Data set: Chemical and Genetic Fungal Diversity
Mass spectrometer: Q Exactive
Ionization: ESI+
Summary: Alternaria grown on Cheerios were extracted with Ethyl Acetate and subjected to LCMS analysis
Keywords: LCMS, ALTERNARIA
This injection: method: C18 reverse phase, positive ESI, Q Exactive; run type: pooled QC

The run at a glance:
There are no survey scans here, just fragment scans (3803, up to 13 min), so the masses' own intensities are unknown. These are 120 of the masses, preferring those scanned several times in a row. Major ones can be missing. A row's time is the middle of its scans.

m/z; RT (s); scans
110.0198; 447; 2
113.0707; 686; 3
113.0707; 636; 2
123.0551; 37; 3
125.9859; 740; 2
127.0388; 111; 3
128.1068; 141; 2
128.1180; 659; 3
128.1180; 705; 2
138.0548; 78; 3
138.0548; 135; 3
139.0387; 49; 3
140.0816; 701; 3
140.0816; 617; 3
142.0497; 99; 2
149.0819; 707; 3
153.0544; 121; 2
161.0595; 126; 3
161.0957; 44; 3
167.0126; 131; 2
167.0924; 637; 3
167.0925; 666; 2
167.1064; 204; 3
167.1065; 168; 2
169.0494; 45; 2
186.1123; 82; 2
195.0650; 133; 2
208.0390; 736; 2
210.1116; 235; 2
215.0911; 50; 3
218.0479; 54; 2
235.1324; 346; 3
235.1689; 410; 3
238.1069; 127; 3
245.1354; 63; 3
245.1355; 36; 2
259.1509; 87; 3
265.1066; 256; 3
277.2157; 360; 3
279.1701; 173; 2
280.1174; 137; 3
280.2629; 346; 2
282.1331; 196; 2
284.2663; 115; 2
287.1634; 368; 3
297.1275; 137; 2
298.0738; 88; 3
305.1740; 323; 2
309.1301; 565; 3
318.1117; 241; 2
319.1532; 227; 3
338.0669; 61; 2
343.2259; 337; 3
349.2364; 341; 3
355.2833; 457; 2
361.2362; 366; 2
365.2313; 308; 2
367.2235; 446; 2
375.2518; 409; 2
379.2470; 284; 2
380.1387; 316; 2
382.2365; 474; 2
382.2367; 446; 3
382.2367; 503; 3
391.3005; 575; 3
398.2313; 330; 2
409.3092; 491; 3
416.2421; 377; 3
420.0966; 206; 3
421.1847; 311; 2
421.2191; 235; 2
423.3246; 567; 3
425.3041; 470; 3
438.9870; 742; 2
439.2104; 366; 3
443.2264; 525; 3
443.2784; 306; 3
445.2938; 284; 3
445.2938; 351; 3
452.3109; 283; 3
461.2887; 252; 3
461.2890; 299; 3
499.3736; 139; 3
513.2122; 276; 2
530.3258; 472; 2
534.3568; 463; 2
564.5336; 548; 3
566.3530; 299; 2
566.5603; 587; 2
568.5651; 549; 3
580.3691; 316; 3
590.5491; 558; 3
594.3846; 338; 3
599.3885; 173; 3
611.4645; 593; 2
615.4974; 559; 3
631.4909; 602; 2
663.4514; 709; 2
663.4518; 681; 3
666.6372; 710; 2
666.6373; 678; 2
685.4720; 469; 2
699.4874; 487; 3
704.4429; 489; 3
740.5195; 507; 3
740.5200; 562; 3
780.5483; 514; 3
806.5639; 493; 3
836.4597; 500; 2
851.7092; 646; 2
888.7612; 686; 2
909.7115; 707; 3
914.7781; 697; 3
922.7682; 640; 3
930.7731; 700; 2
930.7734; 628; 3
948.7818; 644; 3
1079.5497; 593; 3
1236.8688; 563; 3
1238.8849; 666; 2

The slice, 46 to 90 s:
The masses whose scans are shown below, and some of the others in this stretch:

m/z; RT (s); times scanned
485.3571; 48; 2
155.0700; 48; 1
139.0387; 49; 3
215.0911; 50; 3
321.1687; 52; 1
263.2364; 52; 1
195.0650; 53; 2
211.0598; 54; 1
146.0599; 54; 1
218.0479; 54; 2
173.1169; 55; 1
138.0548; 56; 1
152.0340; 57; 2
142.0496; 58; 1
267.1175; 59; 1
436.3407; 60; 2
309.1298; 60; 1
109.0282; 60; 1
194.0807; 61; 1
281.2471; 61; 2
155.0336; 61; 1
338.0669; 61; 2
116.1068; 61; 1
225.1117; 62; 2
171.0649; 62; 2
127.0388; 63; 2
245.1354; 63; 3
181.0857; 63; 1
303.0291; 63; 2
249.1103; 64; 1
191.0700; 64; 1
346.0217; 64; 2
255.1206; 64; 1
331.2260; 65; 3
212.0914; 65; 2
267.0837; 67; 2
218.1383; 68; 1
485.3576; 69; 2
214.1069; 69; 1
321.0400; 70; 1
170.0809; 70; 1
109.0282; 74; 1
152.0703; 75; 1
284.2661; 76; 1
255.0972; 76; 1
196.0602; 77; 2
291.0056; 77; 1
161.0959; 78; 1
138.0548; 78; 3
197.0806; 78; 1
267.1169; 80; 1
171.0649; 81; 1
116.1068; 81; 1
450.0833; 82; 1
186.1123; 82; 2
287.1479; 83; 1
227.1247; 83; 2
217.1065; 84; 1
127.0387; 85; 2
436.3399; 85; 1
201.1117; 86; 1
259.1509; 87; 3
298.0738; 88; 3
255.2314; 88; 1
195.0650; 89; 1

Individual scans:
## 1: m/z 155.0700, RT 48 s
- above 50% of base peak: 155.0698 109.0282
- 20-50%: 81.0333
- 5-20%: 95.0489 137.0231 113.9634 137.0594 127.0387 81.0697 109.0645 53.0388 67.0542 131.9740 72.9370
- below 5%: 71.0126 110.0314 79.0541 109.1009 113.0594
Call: The ion is C8H11O3+.
Peaks: 53.0388 C4H5+; 67.0542 C5H7+ (loss of C3H4O3); 71.0126 C3H3O2+ (loss of C5H8O); 81.0333 C5H5O+ (loss of C3H6O2); 81.0697 C6H9+ (loss of C2H2O3); 95.0489 C6H7O+ (loss of C2H4O2); 109.0282 C6H5O2+ (loss of C2H6O); 109.0645 C7H9O+ (loss of CH2O2); 127.0387 C6H7O3+ (loss of C2H4); 137.0594 C8H9O2+ (loss of H2O); 155.0698 C8H11O3+ precursor

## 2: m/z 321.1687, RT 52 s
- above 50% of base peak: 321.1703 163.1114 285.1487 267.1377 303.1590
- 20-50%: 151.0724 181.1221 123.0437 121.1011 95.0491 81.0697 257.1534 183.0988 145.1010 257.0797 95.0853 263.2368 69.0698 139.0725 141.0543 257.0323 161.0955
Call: Likely formula C18H24O5 ([M+H]+, ion C18H25O5+).
Peaks: 69.0698 C5H9+; 81.0697 C6H9+; 95.0491 C6H7O+; 95.0853 C7H11+; 121.1011 C9H13+; 123.0437 C7H7O2+; 141.0543 C7H9O3+; 145.1010 C11H13+; 161.0955 C11H13O+; 163.1114 C11H15O+; 181.1221 C11H17O2+; 257.1534 C17H21O2+ (loss of CH2O2 + H2O); 267.1377 C18H19O2+ (loss of 3 H2O); 285.1487 C18H21O3+ (loss of 2 H2O); 303.1590 C18H23O4+ (loss of H2O); 321.1703 C18H25O5+ precursor

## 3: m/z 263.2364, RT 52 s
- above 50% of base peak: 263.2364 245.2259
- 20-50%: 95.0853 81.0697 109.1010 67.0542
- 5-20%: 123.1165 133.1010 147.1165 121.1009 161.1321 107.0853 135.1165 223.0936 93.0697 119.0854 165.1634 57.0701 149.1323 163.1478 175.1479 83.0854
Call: The ion is C18H31O+. Class: Fatty Acyls.
Peaks: 57.0701 C4H9+; 67.0542 C5H7+; 81.0697 C6H9+; 83.0854 C6H11+; 93.0697 C7H9+; 95.0853 C7H11+; 107.0853 C8H11+; 109.1010 C8H13+; 119.0854 C9H11+; 121.1009 C9H13+; 123.1165 C9H15+; 133.1010 C10H13+; 135.1165 C10H15+; 147.1165 C11H15+; 149.1323 C11H17+; 161.1321 C12H17+; 163.1478 C12H19+; 165.1634 C12H21+ (loss of C6H10O); 175.1479 C13H19+ (loss of C5H12O); 245.2259 C18H29+ (loss of H2O); 263.2364 C18H31O+ precursor

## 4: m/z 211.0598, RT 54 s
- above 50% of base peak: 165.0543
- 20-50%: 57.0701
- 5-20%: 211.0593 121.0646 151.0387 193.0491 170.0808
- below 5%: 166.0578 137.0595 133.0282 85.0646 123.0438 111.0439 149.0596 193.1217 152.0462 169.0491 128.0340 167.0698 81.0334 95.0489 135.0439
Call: Likely formula C10H10O5 ([M+H]+, ion C10H11O5+).
Peaks: 121.0646 C8H9O+ (loss of C2H2O4); 133.0282 C8H5O2+ (loss of C2H6O3); 137.0595 C8H9O2+ (loss of C2H2O3); 151.0387 C8H7O3+ (loss of C2H4O2); 165.0543 C9H9O3+ (loss of CH2O2); 193.0491 C10H9O4+ (loss of H2O); 211.0593 C10H11O5+ precursor

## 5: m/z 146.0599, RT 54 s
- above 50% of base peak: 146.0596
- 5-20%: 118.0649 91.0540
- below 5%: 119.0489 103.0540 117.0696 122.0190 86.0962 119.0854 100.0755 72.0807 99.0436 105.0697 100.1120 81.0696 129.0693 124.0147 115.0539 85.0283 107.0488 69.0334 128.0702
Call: The ion is C9H8NO+.
Peaks: 69.0334 C4H5O+ (loss of C5H3N); 91.0540 C7H7+ (loss of C2HNO); 103.0540 C8H7+ (loss of HNCO); 107.0488 C7H7O+ (loss of C2HN); 118.0649 C8H8N+ (loss of CO); 119.0489 C8H7O+ (loss of HCN); 146.0596 C9H8NO+ precursor

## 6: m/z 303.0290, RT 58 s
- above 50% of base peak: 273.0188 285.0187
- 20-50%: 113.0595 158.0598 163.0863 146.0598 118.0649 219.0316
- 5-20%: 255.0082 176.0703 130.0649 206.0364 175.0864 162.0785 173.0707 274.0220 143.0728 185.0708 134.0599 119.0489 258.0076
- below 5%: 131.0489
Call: Likely formula C12H12Cl2N2O3 ([M+H]+, ion C12H13Cl2N2O3+).
Peaks: 113.0595 C6H9O2+; 118.0649 C8H8N+; 119.0489 C8H7O+; 130.0649 C9H8N+; 131.0489 C9H7O+; 134.0599 C8H8NO+; 146.0598 C9H8NO+; 158.0598 C10H8NO+; 162.0785 C9H10N2O+•; 163.0863 C9H11N2O+; 173.0707 C10H9N2O+; 175.0864 C10H11N2O+; 176.0703 C10H10NO2+; 185.0708 C11H9N2O+; 206.0364 C11H9ClNO+ (loss of CH4ClNO2); 219.0316 C11H8ClN2O+; 255.0082 C11H9Cl2N2O+ (loss of CH4O2); 258.0076 C11H10Cl2NO2+ (loss of CH3NO); 273.0188 C11H11Cl2N2O2+ (loss of CH2O); 285.0187 C12H11Cl2N2O2+ (loss of H2O)

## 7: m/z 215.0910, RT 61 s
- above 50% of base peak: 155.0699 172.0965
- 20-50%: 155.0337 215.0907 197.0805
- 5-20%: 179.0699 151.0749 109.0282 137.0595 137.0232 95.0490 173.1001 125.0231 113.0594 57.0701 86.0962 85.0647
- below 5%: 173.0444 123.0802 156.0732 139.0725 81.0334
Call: Likely formula C10H14O5 ([M+H]+, ion C10H15O5+).
Peaks: 57.0701 C4H9+; 81.0334 C5H5O+; 85.0647 C5H9O+; 95.0490 C6H7O+; 109.0282 C6H5O2+; 113.0594 C6H9O2+; 123.0802 C8H11O+ (loss of C2H4O4); 125.0231 C6H5O3+ (loss of C4H10O2); 137.0232 C7H5O3+; 137.0595 C8H9O2+ (loss of C2H6O3); 151.0749 C9H11O2+ (loss of CH2O2 + H2O); 155.0337 C7H7O4+ (loss of C3H8O); 155.0699 C8H11O3+ (loss of C2H4O2); 173.0444 C7H9O5+ (loss of C3H6); 179.0699 C10H11O3+ (loss of 2 H2O); 197.0805 C10H13O4+ (loss of H2O); 215.0907 C10H15O5+ precursor

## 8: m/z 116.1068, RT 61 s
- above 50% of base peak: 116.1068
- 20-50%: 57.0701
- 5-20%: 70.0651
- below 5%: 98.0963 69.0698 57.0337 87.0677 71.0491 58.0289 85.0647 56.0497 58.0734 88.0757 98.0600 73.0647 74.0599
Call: The ion is C6H14NO+.
Peaks: 57.0337 C3H5O+ (loss of C3H9N); 57.0701 C4H9+ (loss of C2H5NO); 69.0698 C5H9+ (loss of CH5NO); 70.0651 C4H8N+ (loss of C2H6O); 98.0963 C6H12N+ (loss of H2O); 116.1068 C6H14NO+ precursor

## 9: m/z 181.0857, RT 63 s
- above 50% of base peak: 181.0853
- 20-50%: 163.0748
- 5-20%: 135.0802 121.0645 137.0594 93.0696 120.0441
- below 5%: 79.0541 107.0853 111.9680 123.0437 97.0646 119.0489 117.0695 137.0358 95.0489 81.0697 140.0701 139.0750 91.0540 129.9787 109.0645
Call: The ion is C10H13O3+.
Peaks: 79.0541 C6H7+; 81.0697 C6H9+; 91.0540 C7H7+ (loss of C3H6O3); 93.0696 C7H9+ (loss of C3H4O3); 95.0489 C6H7O+ (loss of C4H6O2); 97.0646 C6H9O+ (loss of C4H4O2); 107.0853 C8H11+ (loss of C2H2O3); 109.0645 C7H9O+ (loss of C3H4O2); 117.0695 C9H9+ (loss of CH2O2 + H2O); 119.0489 C8H7O+ (loss of C2H6O2); 121.0645 C8H9O+ (loss of C2H4O2); 123.0437 C7H7O2+ (loss of C3H6O); 135.0802 C9H11O+ (loss of CH2O2); 137.0594 C8H9O2+ (loss of C2H4O); 139.0750 C8H11O2+ (loss of C2H2O); 163.0748 C10H11O2+ (loss of H2O); 181.0853 C10H13O3+ precursor

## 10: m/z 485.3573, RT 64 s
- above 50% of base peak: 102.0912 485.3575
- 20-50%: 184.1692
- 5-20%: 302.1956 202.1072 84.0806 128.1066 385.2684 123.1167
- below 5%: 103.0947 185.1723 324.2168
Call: Likely formula C26H48N2O6 ([M+H]+, ion C26H49N2O6+).
Peaks: 84.0806 C5H10N+; 102.0912 C5H12NO+; 123.1167 C9H15+; 128.1066 C7H14NO+; 184.1692 C11H22NO+; 202.1072 C9H16NO4+; 302.1956 C15H28NO5+; 385.2684 C20H37N2O5+; 485.3575 C26H49N2O6+ precursor
Chance of each structure for C26H48N2O6 [M+H]+: CC1(C)CC(OC(=O)CCC(=O)OC2CC(C)(C)N(CCO)C(C)(C)C2)CC(C)(C)N1CCO: 0.49; CCON1C(C)(C)CC(OC(=O)CCC(=O)OC2CC(C)(C)N(OCC)C(C)(C)C2)CC1(C)C: 0.05; other: 0.46

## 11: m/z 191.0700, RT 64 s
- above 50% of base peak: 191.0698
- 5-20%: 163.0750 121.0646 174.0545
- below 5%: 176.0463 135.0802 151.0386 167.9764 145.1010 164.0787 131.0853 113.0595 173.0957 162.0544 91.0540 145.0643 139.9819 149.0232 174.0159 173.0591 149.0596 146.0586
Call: The ion is C11H11O3+.
Peaks: 121.0646 C8H9O+ (loss of C3H2O2); 135.0802 C9H11O+ (loss of C2O2); 151.0386 C8H7O3+ (loss of C3H4); 163.0750 C10H11O2+ (loss of CO); 191.0698 C11H11O3+ precursor

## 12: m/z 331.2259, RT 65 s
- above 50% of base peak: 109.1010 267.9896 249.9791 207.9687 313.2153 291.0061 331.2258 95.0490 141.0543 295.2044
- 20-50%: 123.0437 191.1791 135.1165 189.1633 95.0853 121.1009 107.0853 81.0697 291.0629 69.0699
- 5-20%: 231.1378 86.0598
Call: The ion is C21H31O3+.
Peaks: 69.0699 C5H9+; 81.0697 C6H9+; 95.0490 C6H7O+; 95.0853 C7H11+; 107.0853 C8H11+; 109.1010 C8H13+; 121.1009 C9H13+; 123.0437 C7H7O2+; 135.1165 C10H15+; 141.0543 C7H9O3+; 189.1633 C14H21+; 191.1791 C14H23+; 231.1378 C15H19O2+; 295.2044 C21H27O+ (loss of 2 H2O); 313.2153 C21H29O2+ (loss of H2O); 331.2258 C21H31O3+ precursor

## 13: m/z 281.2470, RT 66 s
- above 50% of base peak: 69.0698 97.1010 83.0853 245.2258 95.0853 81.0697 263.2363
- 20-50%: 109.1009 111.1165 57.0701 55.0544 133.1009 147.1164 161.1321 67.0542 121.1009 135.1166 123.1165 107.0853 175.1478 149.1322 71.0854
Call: The ion is C18H33O2+. Class: Fatty Acyls.
Peaks: 55.0544 C4H7+; 57.0701 C4H9+; 67.0542 C5H7+; 69.0698 C5H9+; 71.0854 C5H11+; 81.0697 C6H9+; 83.0853 C6H11+; 95.0853 C7H11+; 97.1010 C7H13+; 107.0853 C8H11+; 109.1009 C8H13+; 111.1165 C8H15+; 121.1009 C9H13+; 123.1165 C9H15+; 133.1009 C10H13+; 135.1166 C10H15+; 147.1164 C11H15+; 149.1322 C11H17+; 245.2258 C18H29+ (loss of 2 H2O); 263.2363 C18H31O+ (loss of H2O)

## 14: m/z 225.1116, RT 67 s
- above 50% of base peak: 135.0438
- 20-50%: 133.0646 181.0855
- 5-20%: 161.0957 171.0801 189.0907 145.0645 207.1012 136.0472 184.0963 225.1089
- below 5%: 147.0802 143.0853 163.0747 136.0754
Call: The ion is C12H17O4+.
Peaks: 133.0646 C9H9O+ (loss of C3H8O3); 135.0438 C8H7O2+ (loss of C4H10O2); 145.0645 C10H9O+; 147.0802 C10H11O+ (loss of C2H6O3); 161.0957 C11H13O+ (loss of CH2O2 + H2O); 171.0801 C12H11O+ (loss of 3 H2O); 181.0855 C10H13O3+ (loss of C2H4O); 189.0907 C12H13O2+ (loss of 2 H2O); 207.1012 C12H15O3+ (loss of H2O)

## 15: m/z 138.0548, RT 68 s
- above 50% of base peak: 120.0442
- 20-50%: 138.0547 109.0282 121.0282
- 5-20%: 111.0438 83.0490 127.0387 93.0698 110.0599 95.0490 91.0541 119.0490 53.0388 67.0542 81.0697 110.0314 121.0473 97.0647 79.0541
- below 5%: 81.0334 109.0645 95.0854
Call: The ion is C7H8NO2+.
Peaks: 53.0388 C4H5+ (loss of C3H3NO2); 67.0542 C5H7+ (loss of C2HNO2); 79.0541 C6H7+ (loss of CHNO2); 81.0334 C5H5O+ (loss of C2H3NO); 83.0490 C5H7O+ (loss of C2HNO); 95.0490 C6H7O+ (loss of HNCO); 109.0282 C6H5O2+ (loss of CH3N); 110.0599 C6H8NO+ (loss of CO); 111.0438 C6H7O2+ (loss of HCN); 120.0442 C7H6NO+ (loss of H2O); 121.0282 C7H5O2+ (loss of NH3); 138.0547 C7H8NO2+ precursor

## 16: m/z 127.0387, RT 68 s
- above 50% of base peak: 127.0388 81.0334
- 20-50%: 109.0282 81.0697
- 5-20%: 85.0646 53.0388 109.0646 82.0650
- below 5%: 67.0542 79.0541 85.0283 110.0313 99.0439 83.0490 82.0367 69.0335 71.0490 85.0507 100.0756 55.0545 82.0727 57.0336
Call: The ion is C6H7O3+.
Peaks: 53.0388 C4H5+ (loss of C2H2O3); 69.0335 C4H5O+ (loss of C2H2O2); 81.0334 C5H5O+ (loss of CH2O2); 83.0490 C5H7O+ (loss of CO2); 85.0283 C4H5O2+ (loss of C2H2O); 99.0439 C5H7O2+ (loss of CO); 109.0282 C6H5O2+ (loss of H2O); 127.0388 C6H7O3+ precursor

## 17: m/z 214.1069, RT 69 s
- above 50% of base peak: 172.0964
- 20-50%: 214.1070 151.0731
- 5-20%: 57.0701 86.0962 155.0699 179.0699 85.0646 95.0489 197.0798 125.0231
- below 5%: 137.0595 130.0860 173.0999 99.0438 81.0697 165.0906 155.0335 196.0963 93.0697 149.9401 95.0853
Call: The ion is C10H16NO4+.
Peaks: 57.0701 C4H9+; 85.0646 C5H9O+; 86.0962 C5H12N+; 95.0489 C6H7O+; 99.0438 C5H7O2+; 125.0231 C6H5O3+ (loss of C4H11NO); 130.0860 C6H12NO2+ (loss of C4H4O2); 137.0595 C8H9O2+ (loss of C2H7NO2); 155.0699 C8H11O3+ (loss of C2H5NO); 172.0964 C8H14NO3+ (loss of C2H2O); 179.0699 C10H11O3+ (loss of H2O + NH3); 197.0798 C10H13O4+ (loss of NH3); 214.1070 C10H16NO4+ precursor

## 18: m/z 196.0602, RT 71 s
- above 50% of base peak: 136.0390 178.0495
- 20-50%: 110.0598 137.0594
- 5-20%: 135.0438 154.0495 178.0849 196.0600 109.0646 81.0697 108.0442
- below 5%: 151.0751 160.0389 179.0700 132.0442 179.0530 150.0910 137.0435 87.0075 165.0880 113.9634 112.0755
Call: Likely formula C9H9NO4 ([M+H]+, ion C9H10NO4+).
Peaks: 81.0697 C6H9+; 108.0442 C6H6NO+ (loss of C3H4O3); 109.0646 C7H9O+ (loss of C2HNO3); 110.0598 C6H8NO+ (loss of C3H2O3); 132.0442 C8H6NO+ (loss of CH2O2 + H2O); 135.0438 C8H7O2+ (loss of CH3NO2); 136.0390 C7H6NO2+ (loss of C2H4O2); 137.0594 C8H9O2+ (loss of CHNO2); 154.0495 C7H8NO3+ (loss of C2H2O); 160.0389 C9H6NO2+ (loss of 2 H2O); 178.0495 C9H8NO3+ (loss of H2O); 196.0600 C9H10NO4+ precursor

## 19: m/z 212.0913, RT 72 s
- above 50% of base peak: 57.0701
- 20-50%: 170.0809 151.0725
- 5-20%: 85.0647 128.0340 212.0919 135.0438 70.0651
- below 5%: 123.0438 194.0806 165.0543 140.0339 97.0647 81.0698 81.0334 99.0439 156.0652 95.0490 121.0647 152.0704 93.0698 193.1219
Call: The ion is C10H14NO4+.
Peaks: 57.0701 C4H9+; 70.0651 C4H8N+; 85.0647 C5H9O+; 123.0438 C7H7O2+ (loss of C3H7NO2); 128.0340 C5H6NO3+ (loss of C5H8O); 135.0438 C8H7O2+ (loss of C2H7NO2); 170.0809 C8H12NO3+ (loss of C2H2O); 212.0919 C10H14NO4+ precursor

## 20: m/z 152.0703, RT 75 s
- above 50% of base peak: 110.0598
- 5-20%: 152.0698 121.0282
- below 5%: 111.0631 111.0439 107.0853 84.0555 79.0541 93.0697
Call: The ion is C8H10NO2+.
Peaks: 110.0598 C6H8NO+ (loss of C2H2O); 121.0282 C7H5O2+ (loss of CH5N); 152.0698 C8H10NO2+ precursor

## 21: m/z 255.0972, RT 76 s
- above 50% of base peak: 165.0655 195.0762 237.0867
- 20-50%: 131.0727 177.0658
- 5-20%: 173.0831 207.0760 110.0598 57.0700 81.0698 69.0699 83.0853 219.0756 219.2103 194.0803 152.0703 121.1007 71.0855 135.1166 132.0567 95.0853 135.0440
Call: The ion is C11H15N2O5+. Class: Benzene and substituted derivatives.
Peaks: 57.0700 C4H9+; 69.0699 C5H9+; 71.0855 C5H11+; 81.0698 C6H9+; 83.0853 C6H11+; 95.0853 C7H11+; 110.0598 C6H8NO+; 121.1007 C9H13+; 131.0727 C9H9N+•; 135.0440 C8H7O2+; 135.1166 C10H15+; 152.0703 C8H10NO2+; 165.0655 C8H9N2O2+ (loss of C3H6O3); 177.0658 C9H9N2O2+ (loss of C2H6O3); 194.0803 C10H12NO3+ (loss of CH3NO2); 195.0762 C9H11N2O3+ (loss of C2H4O2); 207.0760 C10H11N2O3+ (loss of CH4O2); 219.0756 C11H11N2O3+ (loss of 2 H2O); 237.0867 C11H13N2O4+ (loss of H2O)

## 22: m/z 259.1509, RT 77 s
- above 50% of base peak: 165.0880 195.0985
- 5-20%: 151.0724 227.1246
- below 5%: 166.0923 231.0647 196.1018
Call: Likely formula C9H18N6O3 ([M+H]+, ion C9H19N6O3+). Class: Triazines.
Peaks: 165.0880 C6H9N6+; 195.0985 C7H11N6O+; 227.1246 C8H15N6O2+ (loss of CH4O)
Chance of each structure for C9H18N6O3 [M+H]+: COCNc1nc(NCOC)nc(NCOC)n1: 0.45; COCNc1nc(N)nc(N(COC)COC)n1: 0.24; other: 0.31

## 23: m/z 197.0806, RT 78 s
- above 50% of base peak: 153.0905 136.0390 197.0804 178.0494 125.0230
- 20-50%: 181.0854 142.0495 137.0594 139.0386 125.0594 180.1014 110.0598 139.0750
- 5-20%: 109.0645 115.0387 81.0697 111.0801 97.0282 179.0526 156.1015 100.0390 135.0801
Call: The ion is C10H13O4+.
Peaks: 81.0697 C6H9+; 97.0282 C5H5O2+; 109.0645 C7H9O+ (loss of C3H4O3); 111.0801 C7H11O+ (loss of C3H2O3); 115.0387 C5H7O3+ (loss of C5H6O); 125.0230 C6H5O3+ (loss of C4H8O); 125.0594 C7H9O2+ (loss of C3H4O2); 135.0801 C9H11O+ (loss of CH2O3); 137.0594 C8H9O2+ (loss of C2H4O2); 139.0386 C7H7O3+ (loss of C3H6O); 139.0750 C8H11O2+ (loss of C2H2O2); 153.0905 C9H13O2+ (loss of CO2); 197.0804 C10H13O4+ precursor

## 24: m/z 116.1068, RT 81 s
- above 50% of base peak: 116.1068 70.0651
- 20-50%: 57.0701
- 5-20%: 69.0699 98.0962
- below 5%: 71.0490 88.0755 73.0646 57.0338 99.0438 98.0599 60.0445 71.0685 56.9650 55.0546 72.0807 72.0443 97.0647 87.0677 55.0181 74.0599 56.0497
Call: The ion is C6H14NO+.
Peaks: 57.0338 C3H5O+ (loss of C3H9N); 57.0701 C4H9+ (loss of C2H5NO); 60.0445 C2H6NO+ (loss of C4H8); 69.0699 C5H9+ (loss of CH5NO); 70.0651 C4H8N+ (loss of C2H6O); 71.0490 C4H7O+ (loss of C2H7N); 73.0646 C4H9O+ (loss of C2H5N); 88.0755 C4H10NO+ (loss of C2H4); 98.0962 C6H12N+ (loss of H2O); 116.1068 C6H14NO+ precursor

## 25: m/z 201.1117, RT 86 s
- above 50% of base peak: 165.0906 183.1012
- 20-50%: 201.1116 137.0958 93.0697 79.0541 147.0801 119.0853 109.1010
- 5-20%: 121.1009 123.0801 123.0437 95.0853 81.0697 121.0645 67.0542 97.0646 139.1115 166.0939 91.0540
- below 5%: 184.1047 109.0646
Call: Likely formula C10H16O4 ([M+H]+, ion C10H17O4+).
Peaks: 67.0542 C5H7+; 79.0541 C6H7+; 81.0697 C6H9+; 91.0540 C7H7+; 93.0697 C7H9+; 95.0853 C7H11+; 97.0646 C6H9O+; 109.0646 C7H9O+ (loss of C3H8O3); 109.1010 C8H13+ (loss of C2H4O4); 119.0853 C9H11+; 121.0645 C8H9O+; 121.1009 C9H13+ (loss of CH4O4); 123.0437 C7H7O2+; 123.0801 C8H11O+ (loss of C2H6O3); 137.0958 C9H13O+ (loss of CH2O2 + H2O); 139.1115 C9H15O+ (loss of CH2O3); 147.0801 C10H11O+ (loss of 3 H2O); 165.0906 C10H13O2+ (loss of 2 H2O); 183.1012 C10H15O3+ (loss of H2O); 201.1116 C10H17O4+ precursor

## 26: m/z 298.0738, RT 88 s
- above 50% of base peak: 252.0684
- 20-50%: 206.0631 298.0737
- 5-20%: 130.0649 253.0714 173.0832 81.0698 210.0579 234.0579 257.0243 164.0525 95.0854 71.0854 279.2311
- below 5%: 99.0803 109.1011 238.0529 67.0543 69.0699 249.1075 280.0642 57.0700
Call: Likely formula C13H15NO5S ([M+H]+, ion C13H16NO5S+).
Peaks: 71.0854 C5H11+; 81.0698 C6H9+; 95.0854 C7H11+; 99.0803 C6H11O+; 109.1011 C8H13+; 130.0649 C9H8N+; 164.0525 C9H10NS+; 206.0631 C11H12NOS+ (loss of C2H4O4); 210.0579 C10H12NO2S+ (loss of C3H4O3); 234.0579 C12H12NO2S+ (loss of CH2O2 + H2O); 252.0684 C12H14NO3S+ (loss of CH2O2); 298.0737 C13H16NO5S+ precursor

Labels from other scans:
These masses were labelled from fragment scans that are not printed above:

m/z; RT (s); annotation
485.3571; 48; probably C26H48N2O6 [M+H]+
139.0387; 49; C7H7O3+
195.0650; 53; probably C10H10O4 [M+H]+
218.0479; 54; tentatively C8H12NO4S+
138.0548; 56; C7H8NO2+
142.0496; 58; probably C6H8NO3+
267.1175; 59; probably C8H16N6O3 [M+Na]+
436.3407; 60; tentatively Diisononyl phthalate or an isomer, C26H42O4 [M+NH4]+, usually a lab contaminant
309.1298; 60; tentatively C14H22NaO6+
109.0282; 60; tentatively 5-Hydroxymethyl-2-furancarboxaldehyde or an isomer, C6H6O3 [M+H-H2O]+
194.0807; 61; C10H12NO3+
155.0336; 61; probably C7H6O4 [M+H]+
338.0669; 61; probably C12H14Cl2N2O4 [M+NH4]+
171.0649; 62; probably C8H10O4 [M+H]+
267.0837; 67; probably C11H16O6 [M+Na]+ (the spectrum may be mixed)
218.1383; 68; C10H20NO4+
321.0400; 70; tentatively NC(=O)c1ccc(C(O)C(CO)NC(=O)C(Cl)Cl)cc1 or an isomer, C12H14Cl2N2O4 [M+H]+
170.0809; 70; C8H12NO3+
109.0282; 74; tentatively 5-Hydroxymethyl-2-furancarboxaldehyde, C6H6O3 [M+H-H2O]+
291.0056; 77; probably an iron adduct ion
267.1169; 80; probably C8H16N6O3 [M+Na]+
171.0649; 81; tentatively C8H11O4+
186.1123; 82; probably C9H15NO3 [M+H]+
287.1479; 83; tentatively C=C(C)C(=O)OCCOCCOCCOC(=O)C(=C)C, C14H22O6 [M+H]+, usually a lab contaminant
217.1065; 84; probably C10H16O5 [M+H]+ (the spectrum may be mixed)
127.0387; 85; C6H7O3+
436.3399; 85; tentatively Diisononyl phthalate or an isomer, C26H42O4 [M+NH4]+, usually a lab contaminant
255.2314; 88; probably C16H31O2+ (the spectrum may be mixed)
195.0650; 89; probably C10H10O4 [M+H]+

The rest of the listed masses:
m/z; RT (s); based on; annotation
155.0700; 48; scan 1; C8H11O3+
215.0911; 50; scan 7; probably C10H14O5 [M+H]+
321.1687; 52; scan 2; probably C18H24O5 [M+H]+
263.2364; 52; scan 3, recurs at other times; C18H31O+ (perhaps background, or a peak's tail)
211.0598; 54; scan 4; probably C10H10O5 [M+H]+
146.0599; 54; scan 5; C9H8NO+
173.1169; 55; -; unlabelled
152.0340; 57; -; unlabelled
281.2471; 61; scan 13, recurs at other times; C18H33O2+ (perhaps background, or a peak's tail)
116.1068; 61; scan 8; C6H14NO+
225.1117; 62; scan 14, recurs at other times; C12H17O4+ (perhaps background, or a peak's tail)
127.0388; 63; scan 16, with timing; probably [M+H]+ of the molecule that gives 109.0282 (tentatively 5-Hydroxymethyl-2-furancarboxaldehyde or an isomer)
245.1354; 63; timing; probably [M+H]+ of the molecule that gives 267.1175 (C8H16N6O3)
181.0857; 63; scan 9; C10H13O3+
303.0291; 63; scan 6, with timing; probably [M+H-H2O]+ of the molecule that gives 338.0669 (C12H14Cl2N2O4)
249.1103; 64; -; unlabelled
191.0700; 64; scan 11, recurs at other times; C11H11O3+ (perhaps background, or a peak's tail)
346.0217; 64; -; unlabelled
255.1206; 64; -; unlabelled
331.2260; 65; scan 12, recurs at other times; C21H31O3+ (perhaps background, or a peak's tail)
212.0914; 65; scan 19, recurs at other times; C10H14NO4+ (perhaps background, or a peak's tail)
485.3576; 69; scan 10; probably C26H48N2O6 [M+H]+
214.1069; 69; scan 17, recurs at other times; C10H16NO4+ (perhaps background, or a peak's tail)
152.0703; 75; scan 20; C8H10NO2+
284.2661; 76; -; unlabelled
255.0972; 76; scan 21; C11H15N2O5+
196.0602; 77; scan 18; probably C9H9NO4 [M+H]+
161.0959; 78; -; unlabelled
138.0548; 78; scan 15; C7H8NO2+
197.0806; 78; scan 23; C10H13O4+
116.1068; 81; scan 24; C6H14NO+
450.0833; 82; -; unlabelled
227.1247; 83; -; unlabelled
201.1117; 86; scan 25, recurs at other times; probably C10H16O4 [M+H]+ (perhaps background, or a peak's tail)
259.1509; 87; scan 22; probably C9H18N6O3 [M+H]+
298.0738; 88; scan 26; probably C13H15NO5S [M+H]+

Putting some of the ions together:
- At 59 s, 2 masses probably come from one molecule, C8H16N6O3: 267.1175 [M+Na]+ and 245.1354 [M+H]+.
- At 60 s, 2 masses probably come from one molecule, tentatively 5-Hydroxymethyl-2-furancarboxaldehyde or an isomer (C6H6O3): 109.0282 [M+H-H2O]+ and 127.0388 [M+H]+.
- At 61 s, 2 masses probably come from one molecule, C12H14Cl2N2O4: 338.0669 [M+NH4]+ and 303.0291 [M+H-H2O]+.